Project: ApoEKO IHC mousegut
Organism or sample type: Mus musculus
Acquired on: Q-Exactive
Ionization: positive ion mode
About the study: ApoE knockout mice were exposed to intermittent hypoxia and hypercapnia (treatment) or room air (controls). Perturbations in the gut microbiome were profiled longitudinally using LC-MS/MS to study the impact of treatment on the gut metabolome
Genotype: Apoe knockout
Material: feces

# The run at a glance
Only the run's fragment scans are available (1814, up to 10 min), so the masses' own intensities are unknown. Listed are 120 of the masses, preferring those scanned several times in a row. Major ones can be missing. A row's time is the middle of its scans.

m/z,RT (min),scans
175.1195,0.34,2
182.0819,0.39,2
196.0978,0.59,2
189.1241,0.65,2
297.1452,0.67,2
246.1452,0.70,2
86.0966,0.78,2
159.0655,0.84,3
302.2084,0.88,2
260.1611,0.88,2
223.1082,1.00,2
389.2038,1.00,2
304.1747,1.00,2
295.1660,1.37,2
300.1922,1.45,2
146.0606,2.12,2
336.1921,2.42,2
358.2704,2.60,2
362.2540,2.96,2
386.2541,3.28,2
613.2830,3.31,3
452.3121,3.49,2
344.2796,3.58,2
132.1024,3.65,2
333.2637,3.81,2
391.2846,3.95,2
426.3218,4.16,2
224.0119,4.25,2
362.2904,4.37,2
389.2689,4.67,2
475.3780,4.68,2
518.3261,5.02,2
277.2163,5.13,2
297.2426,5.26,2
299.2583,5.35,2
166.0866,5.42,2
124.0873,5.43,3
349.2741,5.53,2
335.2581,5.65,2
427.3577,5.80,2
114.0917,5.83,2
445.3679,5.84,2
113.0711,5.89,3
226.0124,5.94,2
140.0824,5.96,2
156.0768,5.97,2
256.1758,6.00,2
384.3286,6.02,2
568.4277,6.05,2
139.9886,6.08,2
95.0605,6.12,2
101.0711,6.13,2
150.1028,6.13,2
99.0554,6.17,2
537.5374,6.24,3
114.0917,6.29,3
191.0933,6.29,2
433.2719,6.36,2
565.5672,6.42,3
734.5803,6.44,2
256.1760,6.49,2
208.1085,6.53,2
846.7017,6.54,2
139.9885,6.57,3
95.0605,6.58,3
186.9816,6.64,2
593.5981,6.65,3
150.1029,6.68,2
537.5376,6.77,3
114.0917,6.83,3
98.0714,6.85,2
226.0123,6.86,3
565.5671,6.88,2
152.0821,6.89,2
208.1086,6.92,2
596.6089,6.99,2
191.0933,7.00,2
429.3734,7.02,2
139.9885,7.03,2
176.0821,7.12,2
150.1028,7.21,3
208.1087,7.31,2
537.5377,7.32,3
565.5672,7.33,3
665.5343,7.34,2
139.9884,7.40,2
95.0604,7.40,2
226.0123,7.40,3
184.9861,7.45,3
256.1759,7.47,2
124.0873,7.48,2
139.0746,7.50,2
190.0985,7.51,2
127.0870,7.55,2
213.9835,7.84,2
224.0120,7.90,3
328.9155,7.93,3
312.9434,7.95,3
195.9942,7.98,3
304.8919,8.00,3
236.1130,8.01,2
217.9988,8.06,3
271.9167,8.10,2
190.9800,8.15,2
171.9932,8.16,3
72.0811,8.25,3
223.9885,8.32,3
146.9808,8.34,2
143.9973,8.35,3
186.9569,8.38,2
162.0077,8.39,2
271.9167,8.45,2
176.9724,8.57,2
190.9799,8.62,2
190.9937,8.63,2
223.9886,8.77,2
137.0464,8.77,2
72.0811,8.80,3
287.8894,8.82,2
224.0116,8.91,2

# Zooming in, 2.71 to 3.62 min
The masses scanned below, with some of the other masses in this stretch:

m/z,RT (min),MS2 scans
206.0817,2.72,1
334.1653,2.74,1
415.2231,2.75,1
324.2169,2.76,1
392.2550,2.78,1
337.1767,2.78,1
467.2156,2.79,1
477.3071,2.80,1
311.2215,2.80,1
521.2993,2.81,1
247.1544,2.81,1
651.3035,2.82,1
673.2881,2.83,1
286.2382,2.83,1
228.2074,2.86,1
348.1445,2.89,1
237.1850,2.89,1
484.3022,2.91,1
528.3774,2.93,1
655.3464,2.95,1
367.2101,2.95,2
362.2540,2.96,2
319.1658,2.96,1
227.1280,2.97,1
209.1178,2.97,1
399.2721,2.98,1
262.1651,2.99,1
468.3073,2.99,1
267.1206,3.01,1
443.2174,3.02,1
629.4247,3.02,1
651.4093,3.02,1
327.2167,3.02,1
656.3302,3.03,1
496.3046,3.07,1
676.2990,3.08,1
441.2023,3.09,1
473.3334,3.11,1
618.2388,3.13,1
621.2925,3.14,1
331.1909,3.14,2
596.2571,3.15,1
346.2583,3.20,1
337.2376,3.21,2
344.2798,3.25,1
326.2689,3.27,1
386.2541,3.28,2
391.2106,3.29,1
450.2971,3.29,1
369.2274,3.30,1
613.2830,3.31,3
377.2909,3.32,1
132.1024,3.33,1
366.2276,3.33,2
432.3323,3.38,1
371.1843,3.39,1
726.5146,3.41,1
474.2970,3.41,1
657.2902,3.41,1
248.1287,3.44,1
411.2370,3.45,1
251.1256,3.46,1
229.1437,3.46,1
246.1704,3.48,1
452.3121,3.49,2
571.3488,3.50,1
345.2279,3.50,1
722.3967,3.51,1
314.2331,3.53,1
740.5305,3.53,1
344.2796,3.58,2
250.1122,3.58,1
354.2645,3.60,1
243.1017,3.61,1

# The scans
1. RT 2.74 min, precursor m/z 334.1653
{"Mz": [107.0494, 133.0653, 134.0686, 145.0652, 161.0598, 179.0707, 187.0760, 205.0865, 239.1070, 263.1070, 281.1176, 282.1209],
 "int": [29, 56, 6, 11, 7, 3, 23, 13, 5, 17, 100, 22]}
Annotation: C18H24NO5+; most likely C18H20O5 as [M+NH4]+. No structure assigned. Estimated probability 0.97.
Annotated peaks:
  107.0494 C7H7O+
  133.0653 C9H9O+
  145.0652 C10H9O+ (C8H15NO4 lost)
  161.0598 C10H9O2+ (C8H15NO3 lost)
  187.0760 C12H11O2+ (C6H13NO3 lost)
  205.0865 C12H13O3+ (C6H11NO2 lost)
  239.1070 C16H15O2+
  263.1070 C18H15O2+
  281.1176 C18H17O3+ (2 H2O + NH3 lost)

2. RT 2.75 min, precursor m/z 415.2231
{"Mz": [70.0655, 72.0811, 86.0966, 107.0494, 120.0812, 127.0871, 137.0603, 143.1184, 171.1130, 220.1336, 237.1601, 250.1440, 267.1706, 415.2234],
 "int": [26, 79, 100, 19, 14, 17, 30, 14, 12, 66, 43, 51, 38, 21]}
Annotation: C23H31N2O5+; most likely C23H30N2O5 as [M+H]+. No structure assigned. Estimated probability 0.93.
Annotated peaks:
  70.0655 C4H8N+
  72.0811 C4H10N+
  86.0966 C5H12N+
  107.0494 C7H7O+
  120.0812 C8H10N+
  127.0871 C6H11N2O+
  137.0603 C8H9O2+
  143.1184 C7H15N2O+
  171.1130 C8H15N2O2+
  220.1336 C13H18NO2+ (C10H13NO3 lost)
  237.1601 C13H21N2O2+ (C10H10O3 lost)
  250.1440 C14H20NO3+ (C9H11NO2 lost)
  267.1706 C14H23N2O3+ (C9H8O2 lost)
  415.2234 C23H31N2O5+ (precursor)
Candidates for C23H30N2O5 [M+H]+, with the chance of each:
  COc1cc(CCC(=O)NCCCCNC(=O)CCc2ccc(O)cc2)ccc1O (in silico) 21%
  not listed 79%

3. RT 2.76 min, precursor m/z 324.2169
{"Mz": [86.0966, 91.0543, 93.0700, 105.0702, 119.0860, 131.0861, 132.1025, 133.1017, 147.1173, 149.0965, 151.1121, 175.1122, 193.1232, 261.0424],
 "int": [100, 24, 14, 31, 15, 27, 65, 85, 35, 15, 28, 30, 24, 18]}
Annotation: Level 3: C18H29NO4 | [M+H]+ | JA-L-Ile or isomer | CCC=CCC1C(=O)CCC1CC(=O)NC(C(=O)O)C(C)CC. (Carboxylic acids and derivatives).
Annotated peaks:
  86.0966 C5H12N+
  91.0543 C7H7+
  93.0700 C7H9+
  105.0702 C8H9+
  119.0860 C9H11+
  131.0861 C10H11+ (C8H19NO4 lost)
  132.1025 C6H14NO2+ (C12H16O2 lost)
  133.1017 C10H13+ (C8H17NO4 lost)
  147.1173 C11H15+ (C7H15NO4 lost)
  149.0965 C10H13O+ (C8H17NO3 lost)
  151.1121 C10H15O+ (C8H15NO3 lost)
  175.1122 C12H15O+ (C6H15NO3 lost)
  193.1232 C12H17O2+ (C6H13NO2 lost)

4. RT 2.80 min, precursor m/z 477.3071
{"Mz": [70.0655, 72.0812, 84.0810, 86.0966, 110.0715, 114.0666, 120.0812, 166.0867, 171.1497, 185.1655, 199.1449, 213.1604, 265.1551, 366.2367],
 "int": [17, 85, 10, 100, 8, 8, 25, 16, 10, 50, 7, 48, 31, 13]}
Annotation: C25H41N4O5+; most likely C25H40N4O5 as [M+H]+. No structure assigned. Estimated probability 0.97. Likely class: Polypeptides.
Annotated peaks:
  70.0655 C4H8N+
  72.0812 C4H10N+
  84.0810 C5H10N+
  86.0966 C5H12N+
  110.0715 C5H8N3+
  114.0666 C4H8N3O+
  120.0812 C8H10N+
  166.0867 C9H12NO2+
  171.1497 C9H19N2O+
  185.1655 C10H21N2O+
  199.1449 C10H19N2O2+
  213.1604 C11H21N2O2+
  265.1551 C14H21N2O3+
Candidates for C25H40N4O5 [M+H]+, with the chance of each:
  CCC(C)C(N)C(=O)NC(C(=O)NC(C(=O)NC(Cc1ccccc1)C(=O)O)C(C)C)C(C)C (in silico) 19%
  CC(C)CC(N)C(=O)NC(C(=O)NC(C(=O)NC(Cc1ccccc1)C(=O)O)C(C)C)C(C)C (in silico) 3%
  not listed 78%

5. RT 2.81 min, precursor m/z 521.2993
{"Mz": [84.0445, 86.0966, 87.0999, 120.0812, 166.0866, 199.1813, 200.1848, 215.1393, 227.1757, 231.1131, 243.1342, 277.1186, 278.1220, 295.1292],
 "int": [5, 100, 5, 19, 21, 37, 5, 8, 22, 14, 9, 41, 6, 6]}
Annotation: C26H41N4O7+; most likely C26H40N4O7 as [M+H]+. No structure assigned. Estimated probability 1.00.
Annotated peaks:
  84.0445 C4H6NO+
  86.0966 C5H12N+
  120.0812 C8H10N+
  166.0866 C9H12NO2+
  199.1813 C11H23N2O+
  215.1393 C10H19N2O3+
  227.1757 C12H23N2O2+
  231.1131 C13H15N2O2+
  243.1342 C11H19N2O4+
  277.1186 C14H17N2O4+
  295.1292 C14H19N2O5+
Candidates for C26H40N4O7 [M+H]+, with the chance of each:
  CCC(C)C(N)C(=O)NC(C(=O)NC(CCC(=O)O)C(=O)NC(Cc1ccccc1)C(=O)O)C(C)CC (in silico) 11%
  CCC(C)C(N)C(=O)NC(CC(C)C)C(=O)NC(CCC(=O)O)C(=O)NC(Cc1ccccc1)C(=O)O (in silico) 4%
  CCC(C)C(NC(=O)C(N)CC(C)C)C(=O)NC(CCC(=O)O)C(=O)NC(Cc1ccccc1)C(=O)O (in silico) 4%
  not listed 81%

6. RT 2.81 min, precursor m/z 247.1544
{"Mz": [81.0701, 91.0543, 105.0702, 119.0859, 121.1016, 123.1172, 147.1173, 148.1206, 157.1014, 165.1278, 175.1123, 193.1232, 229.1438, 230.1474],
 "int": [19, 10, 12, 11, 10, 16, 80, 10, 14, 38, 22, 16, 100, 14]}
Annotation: C12H23O5+; most likely C12H22O5 as [M+H]+. No structure assigned. Estimated probability 0.99.
Annotated peaks:
  81.0701 C6H9+ (C6H14O5 lost)
  91.0543 C7H7+
  105.0702 C8H9+
  119.0859 C9H11+
  121.1016 C9H13+
  123.1172 C9H15+ (C3H8O5 lost)
  147.1173 C11H15+
  157.1014 C12H13+
  165.1278 C11H17O+
  175.1123 C12H15O+
  193.1232 C12H17O2+ (3 H2O lost)
  229.1438 C12H21O4+ (H2O lost)
Candidates for C12H22O5 [M+H]+, with the chance of each:
  3-hydroxydodecanedioic acid, O=C(O)CCCCCCCCC(O)CC(=O)O 43%
  6-hydroxydodecanedioic acid, O=C(O)CCCCCC(O)CCCCC(=O)O 8%
  5-hydroxydodecanedioic acid, O=C(O)CCCCCCC(O)CCCC(=O)O 5%
  not listed 44%

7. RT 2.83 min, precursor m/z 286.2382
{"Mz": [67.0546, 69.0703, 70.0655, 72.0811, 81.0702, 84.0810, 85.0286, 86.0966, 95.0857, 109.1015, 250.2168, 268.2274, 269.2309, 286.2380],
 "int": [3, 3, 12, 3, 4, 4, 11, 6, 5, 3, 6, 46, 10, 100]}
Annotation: C16H32NO3+; most likely C16H31NO3 as [M+H]+. No structure assigned. Estimated probability 0.82.
Annotated peaks:
  67.0546 C5H7+
  69.0703 C5H9+
  70.0655 C4H8N+
  72.0811 C4H10N+
  81.0702 C6H9+
  84.0810 C5H10N+
  85.0286 C4H5O2+
  86.0966 C5H12N+
  95.0857 C7H11+ (C9H21NO3 lost)
  109.1015 C8H13+ (C8H19NO3 lost)
  250.2168 C16H28NO+ (2 H2O lost)
  268.2274 C16H30NO2+ (H2O lost)
  286.2380 C16H32NO3+ (precursor)
Candidates for C16H31NO3 [M+H]+, with the chance of each:
  CC1NC(CCCCCCCCCC(=O)O)CCC1O (in silico) 13%
  not listed 87%

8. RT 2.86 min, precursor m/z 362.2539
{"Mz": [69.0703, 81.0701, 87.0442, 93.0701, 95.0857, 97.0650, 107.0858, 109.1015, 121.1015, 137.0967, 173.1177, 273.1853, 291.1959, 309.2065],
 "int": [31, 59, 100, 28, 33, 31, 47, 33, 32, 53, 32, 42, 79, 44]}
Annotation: Composition C18H36NO6+; not identified further. Estimated probability 1.00.
Annotated peaks:
  69.0703 C5H9+
  81.0701 C6H9+
  87.0442 C4H7O2+
  93.0701 C7H9+
  95.0857 C7H11+
  97.0650 C6H9O+
  107.0858 C8H11+
  109.1015 C8H13+
  121.1015 C9H13+
  137.0967 C9H13O+
  173.1177 C9H17O3+ (C9H19NO3 lost)
  273.1853 C18H25O2+
  291.1959 C18H27O3+
  309.2065 C18H29O4+ (2 H2O + NH3 lost)

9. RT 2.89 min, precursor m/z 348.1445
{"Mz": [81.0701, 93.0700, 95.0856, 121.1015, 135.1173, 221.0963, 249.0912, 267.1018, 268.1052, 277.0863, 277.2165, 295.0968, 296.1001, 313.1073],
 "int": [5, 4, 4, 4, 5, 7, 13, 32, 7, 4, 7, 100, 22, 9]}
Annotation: C18H22NO6+; most likely C18H18O6 as [M+NH4]+. No structure assigned. Estimated probability 0.98.
Annotated peaks:
  81.0701 C6H9+
  95.0856 C7H11+
  121.1015 C9H13+
  135.1173 C10H15+
  221.0963 C16H13O+
  249.0912 C17H13O2+
  267.1018 C17H15O3+
  295.0968 C18H15O4+ (2 H2O + NH3 lost)
  313.1073 C18H17O5+ (H2O + NH3 lost)
Candidates for C18H18O6 [M+NH4]+, with the chance of each:
  O=C(O)CCc1ccc(O)c(-c2cc(CCC(=O)O)ccc2O)c1 21%
  2,2-bis(3-hydroxyphenyl)hexanedioic acid, O=C(O)CCCC(C(=O)O)(c1cccc(O)c1)c1cccc(O)c1 5%
  not listed 74%

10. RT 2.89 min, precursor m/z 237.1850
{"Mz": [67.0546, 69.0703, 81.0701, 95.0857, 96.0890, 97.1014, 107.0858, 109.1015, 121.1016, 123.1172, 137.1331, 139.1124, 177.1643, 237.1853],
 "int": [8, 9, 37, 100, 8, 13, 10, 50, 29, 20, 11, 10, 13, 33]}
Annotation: C15H25O2+; most likely C15H24O2 as [M+H]+. No structure assigned. Estimated probability 0.87.
Annotated peaks:
  67.0546 C5H7+ (C10H18O2 lost)
  69.0703 C5H9+ (C10H16O2 lost)
  81.0701 C6H9+ (C9H16O2 lost)
  95.0857 C7H11+ (C8H14O2 lost)
  97.1014 C7H13+ (C8H12O2 lost)
  107.0858 C8H11+ (C7H14O2 lost)
  109.1015 C8H13+ (C7H12O2 lost)
  121.1016 C9H13+ (C6H12O2 lost)
  123.1172 C9H15+ (C6H10O2 lost)
  137.1331 C10H17+ (C5H8O2 lost)
  139.1124 C9H15O+ (C6H10O lost)
  177.1643 C13H21+ (C2H4O2 lost)
  237.1853 C15H25O2+ (precursor)

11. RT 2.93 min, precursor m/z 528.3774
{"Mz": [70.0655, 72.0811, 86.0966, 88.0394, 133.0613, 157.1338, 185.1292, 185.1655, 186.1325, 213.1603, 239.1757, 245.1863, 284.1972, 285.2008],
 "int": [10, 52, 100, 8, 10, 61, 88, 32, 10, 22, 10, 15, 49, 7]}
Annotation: C26H50N5O6+; most likely C26H49N5O6 as [M+H]+. No structure assigned. Estimated probability 0.98. Likely class: Carboxylic acids and derivatives.
Annotated peaks:
  70.0655 C4H8N+
  72.0811 C4H10N+
  86.0966 C5H12N+
  88.0394 C3H6NO2+
  133.0613 C4H9N2O3+
  157.1338 C8H17N2O+
  185.1292 C9H17N2O2+
  185.1655 C10H21N2O+
  213.1603 C11H21N2O2+
  239.1757 C13H23N2O2+
  245.1863 C12H25N2O3+
  284.1972 C14H26N3O3+

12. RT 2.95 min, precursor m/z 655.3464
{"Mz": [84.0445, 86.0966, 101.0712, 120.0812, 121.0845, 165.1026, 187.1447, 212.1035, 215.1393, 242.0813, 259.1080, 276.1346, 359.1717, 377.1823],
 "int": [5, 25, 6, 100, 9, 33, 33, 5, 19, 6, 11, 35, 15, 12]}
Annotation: C33H47N6O8+; most likely C33H46N6O8 as [M+H]+. No structure assigned. Estimated probability 0.94. Likely class: Carboxylic acids and derivatives.
Annotated peaks:
  84.0445 C4H6NO+
  86.0966 C5H12N+
  101.0712 C4H9N2O+
  120.0812 C8H10N+
  165.1026 C9H13N2O+
  187.1447 C9H19N2O2+
  212.1035 C9H14N3O3+
  215.1393 C10H19N2O3+
  242.0813 C14H12NO3+
  259.1080 C14H15N2O3+
  276.1346 C14H18N3O3+
  377.1823 C18H25N4O5+

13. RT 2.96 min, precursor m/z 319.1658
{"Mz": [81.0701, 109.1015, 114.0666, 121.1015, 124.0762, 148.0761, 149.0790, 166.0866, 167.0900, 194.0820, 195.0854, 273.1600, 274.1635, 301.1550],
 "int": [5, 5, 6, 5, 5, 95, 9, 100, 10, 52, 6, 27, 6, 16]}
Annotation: C17H23N2O4+; most likely C17H22N2O4 as [M+H]+. No structure assigned. Estimated probability 0.92.
Annotated peaks:
  81.0701 C6H9+
  109.1015 C8H13+
  121.1015 C9H13+ (C8H10N2O4 lost)
  124.0762 C7H10NO+ (C10H13NO3 lost)
  148.0761 C9H10NO+ (C8H13NO3 lost)
  166.0866 C9H12NO2+ (C8H11NO2 lost)
  194.0820 C10H12NO3+ (C7H11NO lost)
  273.1600 C16H21N2O2+ (CH2O2 lost)
  301.1550 C17H21N2O3+ (H2O lost)

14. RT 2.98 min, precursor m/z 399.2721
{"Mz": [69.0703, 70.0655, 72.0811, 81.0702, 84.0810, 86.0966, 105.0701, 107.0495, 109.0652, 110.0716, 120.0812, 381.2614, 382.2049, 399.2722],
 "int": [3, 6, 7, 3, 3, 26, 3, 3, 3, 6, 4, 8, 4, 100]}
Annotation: C18H35N6O4+ fits the precursor's mass; [M+H]+ of C18H34N6O4. Structure not assigned.
Annotated peaks:
  69.0703 C5H9+
  70.0655 C4H8N+
  72.0811 C4H10N+
  81.0702 C6H9+
  84.0810 C5H10N+
  86.0966 C5H12N+
  105.0701 C8H9+
  107.0495 C7H7O+
  109.0652 C7H9O+
  110.0716 C5H8N3+
  120.0812 C8H10N+
  381.2614 C18H33N6O3+ (H2O lost)
  399.2722 C18H35N6O4+ (precursor)

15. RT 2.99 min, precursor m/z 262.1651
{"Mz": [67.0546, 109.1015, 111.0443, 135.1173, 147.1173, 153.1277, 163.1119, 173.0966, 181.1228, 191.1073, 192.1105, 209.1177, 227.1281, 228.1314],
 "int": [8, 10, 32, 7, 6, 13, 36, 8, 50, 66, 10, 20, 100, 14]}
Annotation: C12H24NO5+; most likely C12H20O5 as [M+NH4]+. No structure assigned. Estimated probability 0.99.
Annotated peaks:
  67.0546 C5H7+ (C7H17NO5 lost)
  109.1015 C8H13+ (C4H11NO5 lost)
  111.0443 C6H7O2+
  135.1173 C10H15+
  147.1173 C11H15+
  153.1277 C10H17O+ (C2H7NO4 lost)
  163.1119 C11H15O+
  173.0966 C12H13O+
  181.1228 C11H17O2+
  191.1073 C12H15O2+
  209.1177 C12H17O3+ (2 H2O + NH3 lost)
  227.1281 C12H19O4+ (H2O + NH3 lost)

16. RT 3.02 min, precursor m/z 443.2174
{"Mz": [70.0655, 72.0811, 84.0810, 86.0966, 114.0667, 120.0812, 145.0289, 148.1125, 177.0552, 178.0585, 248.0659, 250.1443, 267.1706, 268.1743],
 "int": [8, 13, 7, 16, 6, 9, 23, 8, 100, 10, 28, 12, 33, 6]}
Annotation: Composition C24H31N2O6+; not identified further. Estimated probability 0.98. Likely class: Cinnamic acids and derivatives.
Annotated peaks:
  70.0655 C4H8N+
  72.0811 C4H10N+
  84.0810 C5H10N+
  86.0966 C5H12N+
  120.0812 C8H10N+
  145.0289 C9H5O2+
  148.1125 C10H14N+
  177.0552 C10H9O3+
  250.1443 C14H20NO3+ (C10H11NO3 lost)
  267.1706 C14H23N2O3+ (C10H8O3 lost)

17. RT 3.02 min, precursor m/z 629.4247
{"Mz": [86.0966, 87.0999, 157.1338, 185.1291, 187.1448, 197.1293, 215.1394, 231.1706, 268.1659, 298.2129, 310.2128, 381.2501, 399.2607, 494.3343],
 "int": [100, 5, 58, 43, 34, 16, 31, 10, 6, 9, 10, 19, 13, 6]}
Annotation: C30H57N6O8+; most likely C30H56N6O8 as [M+H]+. No structure assigned. Estimated probability 0.98.
Annotated peaks:
  86.0966 C5H12N+
  157.1338 C8H17N2O+
  185.1291 C9H17N2O2+
  187.1448 C9H19N2O2+
  197.1293 C10H17N2O2+
  215.1394 C10H19N2O3+
  231.1706 C11H23N2O3+
  268.1659 C13H22N3O3+
  298.2129 C15H28N3O3+
  310.2128 C16H28N3O3+
  399.2607 C19H35N4O5+
  494.3343 C25H44N5O5+ (C5H13NO3 lost)

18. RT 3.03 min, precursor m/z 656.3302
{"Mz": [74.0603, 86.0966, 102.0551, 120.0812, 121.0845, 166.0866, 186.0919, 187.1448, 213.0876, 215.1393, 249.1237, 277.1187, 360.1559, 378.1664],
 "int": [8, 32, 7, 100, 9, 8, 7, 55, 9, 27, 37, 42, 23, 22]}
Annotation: C33H46N5O9+; most likely C33H45N5O9 as [M+H]+. No structure assigned. Estimated probability 1.00. Likely class: Carboxylic acids and derivatives.
Annotated peaks:
  74.0603 C3H8NO+
  86.0966 C5H12N+
  102.0551 C4H8NO2+
  120.0812 C8H10N+
  166.0866 C9H12NO2+
  186.0919 C12H12NO+
  187.1448 C9H19N2O2+
  213.0876 C9H13N2O4+
  215.1393 C10H19N2O3+
  249.1237 C13H17N2O3+
  277.1187 C14H17N2O4+
  360.1559 C18H22N3O5+
  378.1664 C18H24N3O6+
Candidates for C33H45N5O9 [M+H]+, with the chance of each:
  CCC(C)C(NC(=O)C(NC(=O)C(CCC(=O)O)NC(=O)C(N)Cc1ccccc1)C(C)O)C(=O)NC(Cc1ccccc1)C(=O)O (in silico) 7%
  CC(C)CC(NC(=O)C(NC(=O)C(CCC(=O)O)NC(=O)C(N)Cc1ccccc1)C(C)O)C(=O)NC(Cc1ccccc1)C(=O)O (in silico) 6%
  not listed 87%

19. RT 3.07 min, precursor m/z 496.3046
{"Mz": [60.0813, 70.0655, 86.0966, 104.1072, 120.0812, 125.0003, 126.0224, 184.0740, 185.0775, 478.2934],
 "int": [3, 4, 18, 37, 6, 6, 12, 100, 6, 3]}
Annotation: C23H47NO8P+; most likely C23H46NO8P as [M+H]+. No structure assigned. Estimated probability 0.95. Likely class: Glycerophospholipids.
Annotated peaks:
  70.0655 C4H8N+
  86.0966 C5H12N+
  104.1072 C5H14NO+
  120.0812 C8H10N+
  125.0003 C2H6O4P+
  184.0740 C5H15NO4P+

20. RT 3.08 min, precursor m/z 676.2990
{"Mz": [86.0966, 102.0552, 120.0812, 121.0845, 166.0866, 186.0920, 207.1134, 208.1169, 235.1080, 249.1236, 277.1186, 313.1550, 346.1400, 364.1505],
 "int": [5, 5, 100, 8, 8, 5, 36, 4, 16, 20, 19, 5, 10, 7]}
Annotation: C35H42N5O9+; most likely C35H41N5O9 as [M+H]+. No structure assigned. Estimated probability 0.99. Likely class: Carboxylic acids and derivatives.
Annotated peaks:
  86.0966 C5H12N+
  102.0552 C4H8NO2+
  120.0812 C8H10N+
  166.0866 C9H12NO2+
  186.0920 C12H12NO+
  207.1134 C11H15N2O2+
  235.1080 C12H15N2O3+
  249.1236 C13H17N2O3+
  277.1186 C14H17N2O4+
  313.1550 C18H21N2O3+
  346.1400 C17H20N3O5+
  364.1505 C17H22N3O6+
Candidates for C35H41N5O9 [M+H]+, with the chance of each:
  NC(Cc1ccccc1)C(=O)NC(CCC(=O)O)C(=O)NC(CO)C(=O)NC(Cc1ccccc1)C(=O)NC(Cc1ccccc1)C(=O)O (in silico) 19%
  NC(CO)C(=O)NC(Cc1ccccc1)C(=O)NC(CCC(=O)O)C(=O)NC(Cc1ccccc1)C(=O)NC(Cc1ccccc1)C(=O)O (in silico) 3%
  not listed 78%

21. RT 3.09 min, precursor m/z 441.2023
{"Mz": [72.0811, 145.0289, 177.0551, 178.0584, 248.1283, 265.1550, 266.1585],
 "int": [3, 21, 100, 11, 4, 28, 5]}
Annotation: Level 2: Diferuloyl putrescine | C24H28N2O6 | [M+H]+ | c1cc(O)c(OC)cc1C=CC(=O)NCCCCNC(=O)C=Cc1ccc(O)c(OC)c1 Isomers are not excluded. Compound class: Phenols.
Annotated peaks:
  145.0289 C9H5O2+
  177.0551 C10H9O3+ feruloyl acylium
  248.1283 C14H18NO3+ from *CCCCNC(=O)C=Cc1ccc(O)c(OC)c1
  265.1550 C14H21N2O3+ from *NCCCCNC(=O)C=Cc1ccc(O)c(OC)c1

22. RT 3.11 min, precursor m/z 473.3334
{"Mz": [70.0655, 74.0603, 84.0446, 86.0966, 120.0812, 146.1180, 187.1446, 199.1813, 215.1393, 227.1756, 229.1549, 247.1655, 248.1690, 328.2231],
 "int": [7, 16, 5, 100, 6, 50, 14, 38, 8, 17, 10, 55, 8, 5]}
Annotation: Best formula C23H44N4O6 as [M+H]+; not identified further.
Annotated peaks:
  70.0655 C4H8N+
  74.0603 C3H8NO+
  84.0446 C4H6NO+
  86.0966 C5H12N+
  120.0812 C8H10N+
  146.1180 C7H16NO2+
  187.1446 C9H19N2O2+
  199.1813 C11H23N2O+
  215.1393 C10H19N2O3+
  227.1756 C12H23N2O2+
  229.1549 C11H21N2O3+
  247.1655 C11H23N2O4+
  328.2231 C16H30N3O4+ (C7H15NO2 lost)

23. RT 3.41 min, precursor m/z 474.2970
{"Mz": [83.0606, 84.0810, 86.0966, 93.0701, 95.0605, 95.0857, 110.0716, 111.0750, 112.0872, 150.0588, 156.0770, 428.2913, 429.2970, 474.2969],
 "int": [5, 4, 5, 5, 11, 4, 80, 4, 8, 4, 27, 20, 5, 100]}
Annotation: Composition C26H40N3O5+; not identified further. Estimated probability 0.97.
Annotated peaks:
  83.0606 C4H7N2+
  84.0810 C5H10N+
  86.0966 C5H12N+
  93.0701 C7H9+
  95.0605 C5H7N2+
  95.0857 C7H11+
  110.0716 C5H8N3+
  112.0872 C5H10N3+
  156.0770 C6H10N3O2+
  428.2913 C25H38N3O3+ (CH2O2 lost)
  474.2969 C26H40N3O5+ (precursor)

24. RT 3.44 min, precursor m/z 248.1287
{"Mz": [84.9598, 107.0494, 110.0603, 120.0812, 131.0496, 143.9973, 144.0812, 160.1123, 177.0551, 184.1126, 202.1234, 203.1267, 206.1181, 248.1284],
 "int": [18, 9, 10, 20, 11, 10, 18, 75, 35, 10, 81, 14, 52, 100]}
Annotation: C14H18NO3+; most likely C14H17NO3 as [M+H]+. No structure assigned. Estimated probability 0.94. Likely class: Carboxylic acids and derivatives.
Annotated peaks:
  107.0494 C7H7O+ (C7H11NO2 lost)
  110.0603 C6H8NO+ (C8H10O2 lost)
  120.0812 C8H10N+ (C6H8O3 lost)
  131.0496 C9H7O+ (C5H11NO2 lost)
  144.0812 C10H10N+ (C4H8O3 lost)
  160.1123 C11H14N+ (C3H4O3 lost)
  177.0551 C10H9O3+ (C4H9N lost)
  184.1126 C13H14N+ (CH2O2 + H2O lost)
  202.1234 C13H16NO+ (CH2O2 lost)
  206.1181 C12H16NO2+ (C2H2O lost)
  248.1284 C14H18NO3+ (precursor)
Candidates for C14H17NO3 [M+H]+, with the chance of each:
  2-(4-oxopent-2-en-2-ylamino)-3-phenylpropanoic acid, CC(=O)C=C(C)NC(Cc1ccccc1)C(=O)O 44%
  not listed 56%

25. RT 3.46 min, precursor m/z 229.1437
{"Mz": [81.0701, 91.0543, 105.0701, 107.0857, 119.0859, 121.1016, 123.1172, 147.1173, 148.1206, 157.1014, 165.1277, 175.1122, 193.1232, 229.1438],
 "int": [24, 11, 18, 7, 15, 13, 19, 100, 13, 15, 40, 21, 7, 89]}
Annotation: [M+H]+ of C12H20O4. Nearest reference: FA 12:2;O2; the fit is partial. The places of the oxygens and of any double bond are not determined.
Annotated peaks:
  81.0701 C6H9+ (C6H12O4 lost)
  91.0543 C7H7+
  105.0701 C8H9+
  107.0857 C8H11+ (C4H10O4 lost)
  119.0859 C9H11+
  121.1016 C9H13+ (C3H8O4 lost)
  123.1172 C9H15+ (C3H6O4 lost)
  147.1173 C11H15+
  157.1014 C12H13+
  165.1277 C11H17O+ (CH2O2 + H2O lost)
  175.1122 C12H15O+ (3 H2O lost)
  193.1232 C12H17O2+ (2 H2O lost)
  229.1438 C12H21O4+ (precursor)

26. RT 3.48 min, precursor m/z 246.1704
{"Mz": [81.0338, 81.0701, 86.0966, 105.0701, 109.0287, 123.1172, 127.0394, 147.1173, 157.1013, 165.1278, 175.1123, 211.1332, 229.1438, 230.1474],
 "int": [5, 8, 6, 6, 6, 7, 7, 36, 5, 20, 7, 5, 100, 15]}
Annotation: Comes out with scan 25, and together they fit one molecule, C12H20O4, as [M+H]+ there and [M+NH4]+ here. That would make the ion C12H24NO4+.
Annotated peaks:
  81.0338 C5H5O+
  81.0701 C6H9+ (C6H15NO4 lost)
  105.0701 C8H9+
  109.0287 C6H5O2+
  123.1172 C9H15+ (C3H9NO4 lost)
  127.0394 C6H7O3+
  147.1173 C11H15+
  157.1013 C12H13+
  165.1278 C11H17O+
  175.1123 C12H15O+
  211.1332 C12H19O3+ (H2O + NH3 lost)
  229.1438 C12H21O4+ (NH3 lost)

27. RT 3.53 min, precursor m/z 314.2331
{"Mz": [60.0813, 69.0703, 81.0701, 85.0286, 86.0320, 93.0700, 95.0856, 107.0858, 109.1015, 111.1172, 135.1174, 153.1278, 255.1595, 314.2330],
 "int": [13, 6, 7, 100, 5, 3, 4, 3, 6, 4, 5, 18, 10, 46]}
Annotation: CAR 10:1, C17H31NO4, [M+H]+; acylcarnitine by its class-specific fragments.
Annotated peaks:
  60.0813 C3H10N+
  69.0703 C5H9+
  81.0701 C6H9+
  85.0286 C4H5O2+
  95.0856 C7H11+
  109.1015 C8H13+
  111.1172 C8H15+
  135.1174 C10H15+ (C7H17NO4 lost)
  153.1278 C10H17O+ (C7H15NO3 lost)
  255.1595 C14H23O4+ (C3H9N lost)
  314.2330 C17H32NO4+ (precursor)

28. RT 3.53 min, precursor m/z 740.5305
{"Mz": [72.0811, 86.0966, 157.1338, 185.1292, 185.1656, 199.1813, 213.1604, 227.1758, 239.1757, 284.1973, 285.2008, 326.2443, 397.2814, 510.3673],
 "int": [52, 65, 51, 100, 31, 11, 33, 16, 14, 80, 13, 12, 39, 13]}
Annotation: C37H70N7O8+; most likely C37H69N7O8 as [M+H]+. No structure assigned. Estimated probability 0.99. Likely class: Carboxylic acids and derivatives.
Annotated peaks:
  72.0811 C4H10N+
  86.0966 C5H12N+
  157.1338 C8H17N2O+
  185.1292 C9H17N2O2+
  185.1656 C10H21N2O+
  199.1813 C11H23N2O+
  213.1604 C11H21N2O2+
  227.1758 C12H23N2O2+
  239.1757 C13H23N2O2+
  284.1973 C14H26N3O3+
  326.2443 C17H32N3O3+
  510.3673 C26H48N5O5+

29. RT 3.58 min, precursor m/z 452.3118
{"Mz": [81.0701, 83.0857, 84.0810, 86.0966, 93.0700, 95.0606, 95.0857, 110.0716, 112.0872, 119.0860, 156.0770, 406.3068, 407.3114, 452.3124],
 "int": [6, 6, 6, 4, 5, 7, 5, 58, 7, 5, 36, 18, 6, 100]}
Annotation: C24H42N3O5+; most likely C24H41N3O5 as [M+H]+. No structure assigned. Estimated probability 0.85. Likely class: Carboxylic acids and derivatives.
Annotated peaks:
  81.0701 C6H9+
  83.0857 C6H11+
  84.0810 C5H10N+
  86.0966 C5H12N+
  93.0700 C7H9+
  95.0606 C5H7N2+
  95.0857 C7H11+
  110.0716 C5H8N3+
  112.0872 C5H10N3+
  119.0860 C9H11+
  156.0770 C6H10N3O2+
  406.3068 C23H40N3O3+ (CH2O2 lost)
  452.3124 C24H42N3O5+ (precursor)
Candidates for C24H41N3O5 [M+H]+, with the chance of each:
  O=C(O)CCCCCCCCCCCCCCCCC(=O)NC(Cc1cnc[nH]1)C(=O)O (in silico) 9%
  O=C(CCCCCCCC1OC1CCCCCCCCO)NC(Cc1cnc[nH]1)C(=O)O (in silico) 5%
  not listed 86%

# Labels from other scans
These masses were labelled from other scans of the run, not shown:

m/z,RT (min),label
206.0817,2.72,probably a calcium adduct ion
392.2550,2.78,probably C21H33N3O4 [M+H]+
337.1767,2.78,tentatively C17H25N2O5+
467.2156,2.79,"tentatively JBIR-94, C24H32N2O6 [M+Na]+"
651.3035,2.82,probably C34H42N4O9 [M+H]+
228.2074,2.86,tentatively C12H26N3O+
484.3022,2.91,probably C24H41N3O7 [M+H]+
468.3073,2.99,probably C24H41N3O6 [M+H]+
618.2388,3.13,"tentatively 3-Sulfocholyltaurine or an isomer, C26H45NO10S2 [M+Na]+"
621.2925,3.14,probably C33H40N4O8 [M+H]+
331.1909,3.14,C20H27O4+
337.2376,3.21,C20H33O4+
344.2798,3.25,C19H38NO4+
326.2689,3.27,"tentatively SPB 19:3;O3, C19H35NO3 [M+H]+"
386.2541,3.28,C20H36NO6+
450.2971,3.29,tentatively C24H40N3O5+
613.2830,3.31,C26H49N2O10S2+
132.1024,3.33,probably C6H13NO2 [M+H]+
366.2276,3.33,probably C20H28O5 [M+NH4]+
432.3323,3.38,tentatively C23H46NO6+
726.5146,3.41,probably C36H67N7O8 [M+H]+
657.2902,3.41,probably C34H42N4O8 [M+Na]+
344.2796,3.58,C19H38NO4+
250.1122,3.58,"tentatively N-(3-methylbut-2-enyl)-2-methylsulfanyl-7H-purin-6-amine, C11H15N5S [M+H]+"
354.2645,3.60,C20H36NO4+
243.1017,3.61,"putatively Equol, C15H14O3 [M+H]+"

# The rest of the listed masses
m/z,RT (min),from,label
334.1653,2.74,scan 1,probably C18H20O5 [M+NH4]+
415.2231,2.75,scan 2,probably C23H30N2O5 [M+H]+
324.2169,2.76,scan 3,"tentatively JA-L-Ile or an isomer, C18H29NO4 [M+H]+"
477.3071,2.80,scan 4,probably C25H40N4O5 [M+H]+
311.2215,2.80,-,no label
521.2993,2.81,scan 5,probably C26H40N4O7 [M+H]+
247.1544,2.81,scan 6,probably C12H22O5 [M+H]+
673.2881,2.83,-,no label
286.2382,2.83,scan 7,probably C16H31NO3 [M+H]+
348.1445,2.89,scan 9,probably C18H18O6 [M+NH4]+
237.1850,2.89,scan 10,probably C15H24O2 [M+H]+
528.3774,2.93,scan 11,probably C26H49N5O6 [M+H]+
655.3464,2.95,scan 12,probably C33H46N6O8 [M+H]+
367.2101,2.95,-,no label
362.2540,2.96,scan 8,C18H36NO6+
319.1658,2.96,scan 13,probably C17H22N2O4 [M+H]+
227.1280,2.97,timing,probably [M+H-H2O]+ of the molecule that gives 262.1651 (C12H20O5)
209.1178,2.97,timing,probably [M+H-2H2O]+ of the molecule that gives 262.1651 (C12H20O5)
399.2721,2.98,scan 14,probably C18H34N6O4 [M+H]+
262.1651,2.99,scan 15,probably C12H20O5 [M+NH4]+
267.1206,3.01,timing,probably [M+Na]+ of the molecule that gives 262.1651 (C12H20O5)
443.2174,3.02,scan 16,C24H31N2O6+
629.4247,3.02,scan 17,probably C30H56N6O8 [M+H]+
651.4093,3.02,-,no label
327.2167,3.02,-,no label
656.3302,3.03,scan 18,probably C33H45N5O9 [M+H]+
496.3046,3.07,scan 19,probably C23H46NO8P [M+H]+
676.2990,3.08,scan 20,probably C35H41N5O9 [M+H]+
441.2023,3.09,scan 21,"putatively Diferuloyl putrescine, C24H28N2O6 [M+H]+"
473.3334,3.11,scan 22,probably C23H44N4O6 [M+H]+
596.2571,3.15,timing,probably [M+H]+ of the molecule that gives 618.2388 (tentatively 3-Sulfocholyltaurine or an isomer)
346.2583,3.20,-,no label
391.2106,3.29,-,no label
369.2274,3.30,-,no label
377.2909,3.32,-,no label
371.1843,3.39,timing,probably [M+Na]+ of the molecule that gives 366.2276 (C20H28O5)
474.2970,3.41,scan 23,C26H40N3O5+
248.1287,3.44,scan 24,probably C14H17NO3 [M+H]+
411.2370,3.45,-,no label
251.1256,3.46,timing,probably [M+Na]+ of the molecule that gives 229.1437 (tentatively FA 12:2;O2 or an isomer)
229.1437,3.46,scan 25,"tentatively FA 12:2;O2 or an isomer, C12H20O4 [M+H]+"
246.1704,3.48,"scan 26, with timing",probably [M+NH4]+ of the molecule that gives 229.1437 (tentatively FA 12:2;O2 or an isomer)
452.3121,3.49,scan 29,probably C24H41N3O5 [M+H]+
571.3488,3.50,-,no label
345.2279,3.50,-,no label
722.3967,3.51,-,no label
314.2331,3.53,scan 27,"CAR 10:1, C17H31NO4 [M+H]+"
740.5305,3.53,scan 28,probably C37H69N7O8 [M+H]+

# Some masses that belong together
- At 2.99 min, 4 masses probably come from one molecule, C12H20O5: 262.1651 [M+NH4]+, 267.1206 [M+Na]+, 227.1280 [M+H-H2O]+ and 209.1178 [M+H-2H2O]+.
- At 3.13 min, 2 masses probably come from one molecule, tentatively 3-Sulfocholyltaurine or an isomer (C26H45NO10S2): 618.2388 [M+Na]+ and 596.2571 [M+H]+.
- At 3.33 min, 2 masses probably come from one molecule, C20H28O5: 366.2276 [M+NH4]+ and 371.1843 [M+Na]+.
- At 3.46 min, 3 masses probably come from one molecule, tentatively FA 12:2;O2 or an isomer (C12H20O4): 229.1437 [M+H]+, 251.1256 [M+Na]+ and 246.1704 [M+NH4]+.